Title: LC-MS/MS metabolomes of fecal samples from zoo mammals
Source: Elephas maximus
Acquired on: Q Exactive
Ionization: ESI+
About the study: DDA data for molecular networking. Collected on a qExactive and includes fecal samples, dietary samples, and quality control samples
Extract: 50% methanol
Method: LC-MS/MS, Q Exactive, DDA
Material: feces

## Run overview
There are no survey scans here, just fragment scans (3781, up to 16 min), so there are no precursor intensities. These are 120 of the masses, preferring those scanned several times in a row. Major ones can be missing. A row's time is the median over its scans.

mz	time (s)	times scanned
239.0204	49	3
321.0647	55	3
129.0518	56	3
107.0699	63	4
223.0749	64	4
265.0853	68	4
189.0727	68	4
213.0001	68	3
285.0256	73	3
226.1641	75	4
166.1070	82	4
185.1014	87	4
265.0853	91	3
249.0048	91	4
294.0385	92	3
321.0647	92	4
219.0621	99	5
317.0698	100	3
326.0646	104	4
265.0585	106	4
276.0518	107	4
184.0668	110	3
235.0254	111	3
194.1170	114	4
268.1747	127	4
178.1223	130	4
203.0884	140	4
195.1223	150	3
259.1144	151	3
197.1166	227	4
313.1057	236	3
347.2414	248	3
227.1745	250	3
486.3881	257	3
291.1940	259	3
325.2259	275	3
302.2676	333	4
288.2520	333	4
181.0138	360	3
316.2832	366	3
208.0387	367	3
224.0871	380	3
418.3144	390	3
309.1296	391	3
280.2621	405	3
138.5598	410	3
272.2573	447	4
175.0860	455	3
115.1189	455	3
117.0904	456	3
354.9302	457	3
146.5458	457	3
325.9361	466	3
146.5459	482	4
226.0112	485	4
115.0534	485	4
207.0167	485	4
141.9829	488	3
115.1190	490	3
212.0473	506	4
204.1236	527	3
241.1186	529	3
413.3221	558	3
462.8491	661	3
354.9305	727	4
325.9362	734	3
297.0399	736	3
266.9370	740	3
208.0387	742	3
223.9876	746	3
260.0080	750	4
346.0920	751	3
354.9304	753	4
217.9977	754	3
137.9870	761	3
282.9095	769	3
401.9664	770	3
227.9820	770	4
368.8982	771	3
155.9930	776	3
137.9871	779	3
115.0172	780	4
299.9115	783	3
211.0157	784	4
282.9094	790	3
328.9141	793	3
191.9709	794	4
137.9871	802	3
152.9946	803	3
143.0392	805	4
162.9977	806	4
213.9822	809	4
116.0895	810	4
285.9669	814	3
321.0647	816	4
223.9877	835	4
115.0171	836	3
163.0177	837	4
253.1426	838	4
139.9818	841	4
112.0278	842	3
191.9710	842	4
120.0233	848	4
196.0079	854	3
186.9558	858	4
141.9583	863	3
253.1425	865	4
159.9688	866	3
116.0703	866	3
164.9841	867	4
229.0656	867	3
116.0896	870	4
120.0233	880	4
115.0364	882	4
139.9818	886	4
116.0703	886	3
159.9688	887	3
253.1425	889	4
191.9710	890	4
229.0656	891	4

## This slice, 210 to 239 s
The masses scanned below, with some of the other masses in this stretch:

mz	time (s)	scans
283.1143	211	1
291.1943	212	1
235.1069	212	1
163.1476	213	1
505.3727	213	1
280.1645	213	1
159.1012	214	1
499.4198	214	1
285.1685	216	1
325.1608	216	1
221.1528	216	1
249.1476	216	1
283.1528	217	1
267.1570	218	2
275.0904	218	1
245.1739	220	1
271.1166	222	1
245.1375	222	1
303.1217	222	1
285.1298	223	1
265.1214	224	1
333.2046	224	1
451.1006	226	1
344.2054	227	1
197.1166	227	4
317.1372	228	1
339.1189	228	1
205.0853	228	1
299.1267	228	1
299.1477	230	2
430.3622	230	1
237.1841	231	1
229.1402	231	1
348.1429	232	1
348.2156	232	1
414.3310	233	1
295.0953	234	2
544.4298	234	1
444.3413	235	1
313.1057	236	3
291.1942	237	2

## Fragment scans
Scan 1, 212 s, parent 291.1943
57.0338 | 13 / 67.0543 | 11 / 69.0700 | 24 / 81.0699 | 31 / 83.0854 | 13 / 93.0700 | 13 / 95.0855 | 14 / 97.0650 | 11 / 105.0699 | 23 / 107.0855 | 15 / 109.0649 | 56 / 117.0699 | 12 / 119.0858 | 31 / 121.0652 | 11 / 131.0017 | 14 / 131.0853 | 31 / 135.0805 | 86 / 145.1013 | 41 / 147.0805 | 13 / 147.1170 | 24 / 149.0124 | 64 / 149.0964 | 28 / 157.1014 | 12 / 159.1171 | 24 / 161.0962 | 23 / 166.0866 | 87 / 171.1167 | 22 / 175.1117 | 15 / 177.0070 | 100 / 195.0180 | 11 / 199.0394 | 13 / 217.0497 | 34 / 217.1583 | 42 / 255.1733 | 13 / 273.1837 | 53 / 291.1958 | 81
Composition C18H27O3+; not identified further. Confidence 1.00.
Fragment ions: 57.0338 C3H5O+; 67.0543 C5H7+; 69.0700 C5H9+; 81.0699 C6H9+; 83.0854 C6H11+; 93.0700 C7H9+; 95.0855 C7H11+; 97.0650 C6H9O+; 105.0699 C8H9+; 107.0855 C8H11+; 109.0649 C7H9O+; 117.0699 C9H9+; 119.0858 C9H11+; 121.0652 C8H9O+; 131.0853 C10H11+; 135.0805 C9H11O+; 145.1013 C11H13+; 147.0805 C10H11O+; 147.1170 C11H15+; 149.0964 C10H13O+; 157.1014 C12H13+; 159.1171 C12H15+; 161.0962 C11H13O+; 171.1167 C13H15+; 175.1117 C12H15O+; 217.1583 C15H21O+; 255.1733 C18H23O+; 273.1837 C18H25O2+; 291.1958 C18H27O3+ precursor

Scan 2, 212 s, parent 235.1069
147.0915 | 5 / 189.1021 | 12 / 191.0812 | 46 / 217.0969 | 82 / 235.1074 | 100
Composition C12H15N2O3+; not identified further. Confidence 1.00.
Fragment ions: 147.0915 C9H11N2+; 189.1021 C11H13N2O+; 191.0812 C10H11N2O2+; 217.0969 C12H13N2O2+; 235.1074 C12H15N2O3+ precursor

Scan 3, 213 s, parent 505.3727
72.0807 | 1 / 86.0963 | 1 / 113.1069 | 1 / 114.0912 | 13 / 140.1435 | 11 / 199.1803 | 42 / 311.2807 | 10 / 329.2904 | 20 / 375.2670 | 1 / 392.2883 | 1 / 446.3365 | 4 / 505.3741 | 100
Best ion formula, uncertain: C28H49N4O4+. Confidence 0.63.
Fragment ions: 114.0912 C6H12NO+; 140.1435 C9H18N+; 199.1803 C11H23N2O+; 311.2807 C17H35N4O+; 329.2904 C17H37N4O2+; 446.3365 C26H44N3O3+; 505.3741 C28H49N4O4+ precursor

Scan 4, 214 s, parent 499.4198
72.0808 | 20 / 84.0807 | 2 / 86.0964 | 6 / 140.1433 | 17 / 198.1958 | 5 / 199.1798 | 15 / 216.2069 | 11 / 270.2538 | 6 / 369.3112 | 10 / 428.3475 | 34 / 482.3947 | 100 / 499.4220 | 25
C27H55N4O4+; most likely C27H54N4O4 as [M+H]+. No structure assigned. Confidence 0.81.
Fragment ions: 72.0808 C4H10N+; 86.0964 C5H12N+; 140.1433 C9H18N+; 198.1958 C11H24N3+; 199.1798 C11H23N2O+; 216.2069 C11H26N3O+; 270.2538 C15H32N3O+; 369.3112 C21H41N2O3+; 428.3475 C23H46N3O4+; 482.3947 C27H52N3O4+; 499.4220 C27H55N4O4+ precursor

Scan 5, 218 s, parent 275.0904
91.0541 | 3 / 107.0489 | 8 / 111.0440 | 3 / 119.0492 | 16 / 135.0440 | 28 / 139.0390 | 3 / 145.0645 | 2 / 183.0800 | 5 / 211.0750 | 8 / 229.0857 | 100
C15H15O5+; most likely C15H14O5 as [M+H]+. No structure assigned. Confidence 0.97. Likely class: Stilbenes.
Fragment ions: 107.0489 C7H7O+; 119.0492 C8H7O+; 135.0440 C8H7O2+; 183.0800 C13H11O+; 211.0750 C14H11O2+; 229.0857 C14H13O3+

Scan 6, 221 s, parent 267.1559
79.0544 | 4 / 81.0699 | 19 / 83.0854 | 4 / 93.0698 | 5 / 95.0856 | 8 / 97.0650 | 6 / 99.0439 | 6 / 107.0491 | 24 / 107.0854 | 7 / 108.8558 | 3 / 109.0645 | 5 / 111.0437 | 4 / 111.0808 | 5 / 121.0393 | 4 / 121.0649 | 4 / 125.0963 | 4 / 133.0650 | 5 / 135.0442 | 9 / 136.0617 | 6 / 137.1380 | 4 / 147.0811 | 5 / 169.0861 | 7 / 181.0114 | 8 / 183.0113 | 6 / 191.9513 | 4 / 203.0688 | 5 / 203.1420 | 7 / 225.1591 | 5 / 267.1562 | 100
C13H24NaO4+; most likely C13H24O4 as [M+Na]+. No structure assigned. This ion alone may not settle the call. Confidence 0.92.
Fragment ions: 79.0544 C6H7+; 81.0699 C6H9+; 83.0854 C6H11+; 93.0698 C7H9+; 95.0856 C7H11+; 97.0650 C6H9O+; 99.0439 C5H7O2+; 107.0491 C7H7O+; 107.0854 C8H11+; 109.0645 C7H9O+; 111.0437 C6H7O2+; 111.0808 C7H11O+; 121.0649 C8H9O+; 125.0963 C8H13O+; 133.0650 C9H9O+; 147.0811 C10H11O+; 169.0861 C9H13O3+; 267.1562 C13H24NaO4+ precursor

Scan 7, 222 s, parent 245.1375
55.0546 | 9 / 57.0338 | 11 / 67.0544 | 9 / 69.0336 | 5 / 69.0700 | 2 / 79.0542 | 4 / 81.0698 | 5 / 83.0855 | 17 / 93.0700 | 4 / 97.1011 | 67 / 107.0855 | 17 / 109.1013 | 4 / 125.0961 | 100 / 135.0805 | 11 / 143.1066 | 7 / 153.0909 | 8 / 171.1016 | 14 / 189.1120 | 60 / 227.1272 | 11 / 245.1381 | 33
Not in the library, but it fragments like Diethyl 2-methyl-3-oxosuccinate (CCOC(=O)C(=O)C(C)C(=O)OCC) offset by +42.0470 = +C3H6. Ion C12H21O5+, neutral C12H20O5. The scaffold is a hypothesis.
Fragment ions: 55.0546 C4H7+; 57.0338 C3H5O+; 67.0544 C5H7+; 69.0336 C4H5O+; 69.0700 C5H9+; 79.0542 C6H7+; 81.0698 C6H9+; 83.0855 C6H11+; 93.0700 C7H9+; 97.1011 C7H13+; 107.0855 C8H11+; 109.1013 C8H13+; 125.0961 C8H13O+; 135.0805 C9H11O+; 153.0909 C9H13O2+; 171.1016 C9H15O3+; 189.1120 C9H17O4+; 245.1381 C12H21O5+ precursor

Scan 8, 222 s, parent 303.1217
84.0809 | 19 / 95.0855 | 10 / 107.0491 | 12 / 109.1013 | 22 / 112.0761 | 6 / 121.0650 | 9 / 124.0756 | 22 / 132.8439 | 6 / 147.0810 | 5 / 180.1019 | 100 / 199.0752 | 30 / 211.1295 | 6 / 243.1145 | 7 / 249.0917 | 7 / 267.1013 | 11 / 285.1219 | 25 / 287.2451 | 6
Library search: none. No formula scored well. Neutral losses: 2 H2O to 267.1013. By mass alone: 124.0756 C7H10NO+, 121.0650 C8H9O+, 112.0761 C6H10NO+, 109.1013 C8H13+, 107.0491 C7H7O+, 95.0855 C7H11+, 84.0809 C5H10N+. Possible markers: 84.0809 (lysine or pipecolate immonium).

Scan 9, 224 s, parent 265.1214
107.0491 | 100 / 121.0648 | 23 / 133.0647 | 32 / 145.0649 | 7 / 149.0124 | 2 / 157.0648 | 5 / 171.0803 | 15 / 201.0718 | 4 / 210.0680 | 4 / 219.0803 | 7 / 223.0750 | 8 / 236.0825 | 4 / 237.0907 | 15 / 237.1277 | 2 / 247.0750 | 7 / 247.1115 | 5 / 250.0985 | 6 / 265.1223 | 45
Composition C18H17O2+; not identified further. Confidence 1.00.
Structure candidates, most likely first: 5,6,11,12-tetrahydrochrysene-2,8-diol, Oc1ccc2c(c1)CCC1=C2CCc2cc(O)ccc21 as [M+H]+ 0.06; 3'-methyl-2,2'-spirobi[1,3-dihydroindene]-1',5,5'-triol, CC1c2cc(O)ccc2C(O)C12Cc1ccc(O)cc1C2 as [M+H-H2O]+ 0.04; not listed 0.90
Fragment ions: 107.0491 C7H7O+; 121.0648 C8H9O+; 133.0647 C9H9O+; 145.0649 C10H9O+; 157.0648 C11H9O+; 171.0803 C12H11O+; 219.0803 C16H11O+; 223.0750 C15H11O2+; 237.0907 C16H13O2+; 247.1115 C18H15O+; 265.1223 C18H17O2+ precursor

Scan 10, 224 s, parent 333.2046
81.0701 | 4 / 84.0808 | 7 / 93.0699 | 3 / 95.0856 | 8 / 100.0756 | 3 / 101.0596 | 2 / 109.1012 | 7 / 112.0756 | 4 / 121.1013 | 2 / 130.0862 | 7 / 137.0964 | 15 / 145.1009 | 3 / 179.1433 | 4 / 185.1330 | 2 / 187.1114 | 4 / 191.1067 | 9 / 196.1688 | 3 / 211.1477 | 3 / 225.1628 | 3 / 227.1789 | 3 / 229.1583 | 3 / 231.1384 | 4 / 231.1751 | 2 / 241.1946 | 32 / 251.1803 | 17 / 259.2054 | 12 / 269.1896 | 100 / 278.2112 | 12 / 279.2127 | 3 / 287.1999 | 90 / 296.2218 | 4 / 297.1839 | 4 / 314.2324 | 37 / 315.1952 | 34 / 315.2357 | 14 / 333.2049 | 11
Composition C20H29O4+; not identified further. Confidence 1.00.
Fragment ions: 95.0856 C7H11+; 109.1012 C8H13+; 137.0964 C9H13O+; 187.1114 C13H15O+; 191.1067 C12H15O2+; 231.1384 C15H19O2+; 241.1946 C18H25+; 259.2054 C18H27O+; 269.1896 C19H25O+; 287.1999 C19H27O2+; 315.1952 C20H27O3+; 333.2049 C20H29O4+ precursor

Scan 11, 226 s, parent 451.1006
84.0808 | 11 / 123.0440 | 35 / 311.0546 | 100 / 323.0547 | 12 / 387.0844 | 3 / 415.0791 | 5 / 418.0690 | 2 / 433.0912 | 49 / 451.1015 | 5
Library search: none. No formula scored well. Neutral losses: H2O to 433.0912. By mass alone: 123.0440 C7H7O2+, 84.0808 C5H10N+.

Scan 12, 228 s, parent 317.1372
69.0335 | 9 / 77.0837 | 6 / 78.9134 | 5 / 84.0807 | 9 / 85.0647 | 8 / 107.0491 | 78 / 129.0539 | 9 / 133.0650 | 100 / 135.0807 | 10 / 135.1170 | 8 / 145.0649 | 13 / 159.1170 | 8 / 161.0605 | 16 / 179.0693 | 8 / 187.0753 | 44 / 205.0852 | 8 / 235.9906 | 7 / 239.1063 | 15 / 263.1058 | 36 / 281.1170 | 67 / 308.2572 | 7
C18H21O5+; most likely C18H20O5 as [M+H]+. No structure assigned. Confidence 0.95.
Fragment ions: 69.0335 C4H5O+; 85.0647 C5H9O+; 107.0491 C7H7O+; 129.0539 C6H9O3+; 133.0650 C9H9O+; 135.0807 C9H11O+; 135.1170 C10H15+; 145.0649 C10H9O+; 159.1170 C12H15+; 161.0605 C10H9O2+; 179.0693 C10H11O3+; 187.0753 C12H11O2+; 205.0852 C12H13O3+; 239.1063 C16H15O2+; 263.1058 C18H15O2+; 281.1170 C18H17O3+

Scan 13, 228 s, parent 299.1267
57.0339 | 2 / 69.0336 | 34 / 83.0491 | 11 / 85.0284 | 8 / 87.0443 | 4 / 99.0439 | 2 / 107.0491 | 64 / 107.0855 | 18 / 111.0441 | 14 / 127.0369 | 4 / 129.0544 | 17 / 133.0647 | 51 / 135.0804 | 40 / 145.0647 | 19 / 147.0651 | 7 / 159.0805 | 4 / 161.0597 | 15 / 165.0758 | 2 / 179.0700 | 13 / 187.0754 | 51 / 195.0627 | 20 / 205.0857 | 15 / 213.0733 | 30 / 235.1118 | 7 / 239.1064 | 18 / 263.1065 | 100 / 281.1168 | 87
Elutes with scan 12, and the two masses fit one molecule, C18H20O5, as [M+H]+ there and [M+H-H2O]+ here. From this scan alone: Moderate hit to Enterolactone, c1c(O)cccc1CC1COC(=O)C1Cc1cccc(O)c1; C18H18O4 as [M+H]+. The formula is firmer than the structure. Compound class: Lignans, neolignans and related compounds / Furanoid lignans.
Fragment ions: 107.0491 C7H7O+; 133.0647 C9H9O+; 145.0647 C10H9O+; 159.0805 C11H11O+; 161.0597 C10H9O2+; 179.0700 C10H11O3+; 187.0754 C12H11O2+; 205.0857 C12H13O3+; 235.1118 C17H15O+; 239.1064 C16H15O2+; 263.1065 C18H15O2+; 281.1168 C18H17O3+

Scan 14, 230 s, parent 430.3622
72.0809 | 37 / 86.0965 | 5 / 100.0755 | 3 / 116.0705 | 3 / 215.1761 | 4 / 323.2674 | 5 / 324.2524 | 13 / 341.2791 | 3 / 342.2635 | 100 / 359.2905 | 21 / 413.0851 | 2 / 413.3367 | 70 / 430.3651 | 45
C23H48N3O4+; most likely C23H47N3O4 as [M+H]+. No structure assigned. Confidence 0.95.
Fragment ions: 72.0809 C4H10N+; 86.0965 C5H12N+; 215.1761 C11H23N2O2+; 342.2635 C19H36NO4+; 359.2905 C19H39N2O4+; 413.3367 C23H45N2O4+; 430.3651 C23H48N3O4+ precursor

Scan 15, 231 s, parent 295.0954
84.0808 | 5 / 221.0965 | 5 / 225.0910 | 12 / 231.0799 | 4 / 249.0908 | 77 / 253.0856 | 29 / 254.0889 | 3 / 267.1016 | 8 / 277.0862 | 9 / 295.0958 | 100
Composition C18H15O4+; not identified further. Confidence 1.00.
Fragment ions: 221.0965 C16H13O+; 225.0910 C15H13O2+; 231.0799 C17H11O+; 249.0908 C17H13O2+; 253.0856 C16H13O3+; 267.1016 C17H15O3+; 277.0862 C18H13O3+; 295.0958 C18H15O4+ precursor

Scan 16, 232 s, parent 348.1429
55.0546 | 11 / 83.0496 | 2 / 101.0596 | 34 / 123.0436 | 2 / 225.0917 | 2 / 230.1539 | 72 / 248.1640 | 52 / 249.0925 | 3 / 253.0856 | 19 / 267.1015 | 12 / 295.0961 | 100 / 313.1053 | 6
Composition C18H22NO6+; not identified further. Confidence 0.99.
Fragment ions: 55.0546 C4H7+; 101.0596 C5H9O2+; 230.1539 C15H20NO+; 248.1640 C15H22NO2+; 253.0856 C16H13O3+; 267.1015 C17H15O3+; 295.0961 C18H15O4+

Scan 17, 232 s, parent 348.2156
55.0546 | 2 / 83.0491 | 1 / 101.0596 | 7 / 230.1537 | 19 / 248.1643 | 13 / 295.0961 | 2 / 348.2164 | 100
Best ion formula, uncertain: C20H30NO4+. Confidence 0.89.
Fragment ions: 55.0546 C4H7+; 83.0491 C5H7O+; 101.0596 C5H9O2+; 230.1537 C15H20NO+; 248.1643 C15H22NO2+; 348.2164 C20H30NO4+ precursor

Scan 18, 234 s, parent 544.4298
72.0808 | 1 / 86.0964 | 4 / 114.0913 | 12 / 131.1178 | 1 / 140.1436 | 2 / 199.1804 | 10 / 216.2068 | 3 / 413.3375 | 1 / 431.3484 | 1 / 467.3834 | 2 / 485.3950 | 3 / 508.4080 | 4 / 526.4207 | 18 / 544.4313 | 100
Best ion formula, uncertain: C29H58N3O6+. Confidence 0.79.
Fragment ions: 72.0808 C4H10N+; 86.0964 C5H12N+; 114.0913 C6H12NO+; 131.1178 C6H15N2O+; 140.1436 C9H18N+; 199.1804 C11H23N2O+; 216.2068 C11H26N3O+; 413.3375 C23H45N2O4+; 431.3484 C23H47N2O5+; 467.3834 C27H51N2O4+; 485.3950 C27H53N2O5+; 526.4207 C29H56N3O5+; 544.4313 C29H58N3O6+ precursor

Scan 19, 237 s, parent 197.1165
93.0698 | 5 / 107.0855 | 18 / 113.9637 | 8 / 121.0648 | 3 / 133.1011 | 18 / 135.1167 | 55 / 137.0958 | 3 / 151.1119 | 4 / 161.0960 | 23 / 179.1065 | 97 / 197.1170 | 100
Putatively Loliolide (C11H16O3, [M+H]+): CC1(C)CC(O)CC2(C)OC(=O)C=C12. Compound class: Benzofurans.
Fragment ions: 93.0698 C7H9+; 107.0855 C8H11+; 121.0648 C8H9O+; 133.1011 C10H13+; 135.1167 C10H15+; 137.0958 C9H13O+; 151.1119 C10H15O+; 161.0960 C11H13O+; 179.1065 C11H15O2+; 197.1170 C11H17O3+ precursor

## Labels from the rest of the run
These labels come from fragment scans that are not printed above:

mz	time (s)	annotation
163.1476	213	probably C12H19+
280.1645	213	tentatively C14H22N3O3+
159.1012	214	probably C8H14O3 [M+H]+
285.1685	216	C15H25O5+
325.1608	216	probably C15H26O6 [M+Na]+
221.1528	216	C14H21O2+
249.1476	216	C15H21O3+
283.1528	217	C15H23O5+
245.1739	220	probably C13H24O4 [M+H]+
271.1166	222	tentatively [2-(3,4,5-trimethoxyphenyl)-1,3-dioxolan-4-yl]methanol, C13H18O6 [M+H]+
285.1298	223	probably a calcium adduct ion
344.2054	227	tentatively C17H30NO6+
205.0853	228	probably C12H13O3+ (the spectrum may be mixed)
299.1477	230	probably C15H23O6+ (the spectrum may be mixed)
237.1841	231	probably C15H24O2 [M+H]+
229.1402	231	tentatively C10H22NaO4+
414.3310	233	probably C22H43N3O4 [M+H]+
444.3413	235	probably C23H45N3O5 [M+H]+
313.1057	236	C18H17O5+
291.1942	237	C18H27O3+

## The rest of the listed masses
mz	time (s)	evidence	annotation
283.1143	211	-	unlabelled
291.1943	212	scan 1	C18H27O3+
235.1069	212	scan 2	C12H15N2O3+
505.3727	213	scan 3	tentatively C28H49N4O4+
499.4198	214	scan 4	probably C27H54N4O4 [M+H]+
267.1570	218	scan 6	probably C13H24O4 [M+Na]+
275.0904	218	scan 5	probably C15H14O5 [M+H]+
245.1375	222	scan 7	C12H21O5+
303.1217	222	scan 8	unlabelled
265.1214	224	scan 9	C18H17O2+
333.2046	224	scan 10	C20H29O4+
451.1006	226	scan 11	unlabelled
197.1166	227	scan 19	putatively Loliolide, C11H16O3 [M+H]+
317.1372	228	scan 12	probably C18H20O5 [M+H]+
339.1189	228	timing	probably [M+Na]+ of the molecule that gives 317.1372 (C18H20O5)
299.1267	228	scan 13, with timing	tentatively Enterolactone or an isomer, C18H18O4 [M+H]+, though it may just be [M+H-H2O]+ of the molecule that gives 317.1372 (C18H20O5)
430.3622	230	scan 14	probably C23H47N3O4 [M+H]+
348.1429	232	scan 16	C18H22NO6+
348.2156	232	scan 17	tentatively C20H30NO4+
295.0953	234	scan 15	C18H15O4+
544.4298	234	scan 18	tentatively C29H58N3O6+

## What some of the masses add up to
- At 228 s, 2 masses probably come from one molecule, C18H20O5: 317.1372 [M+H]+ and 339.1189 [M+Na]+.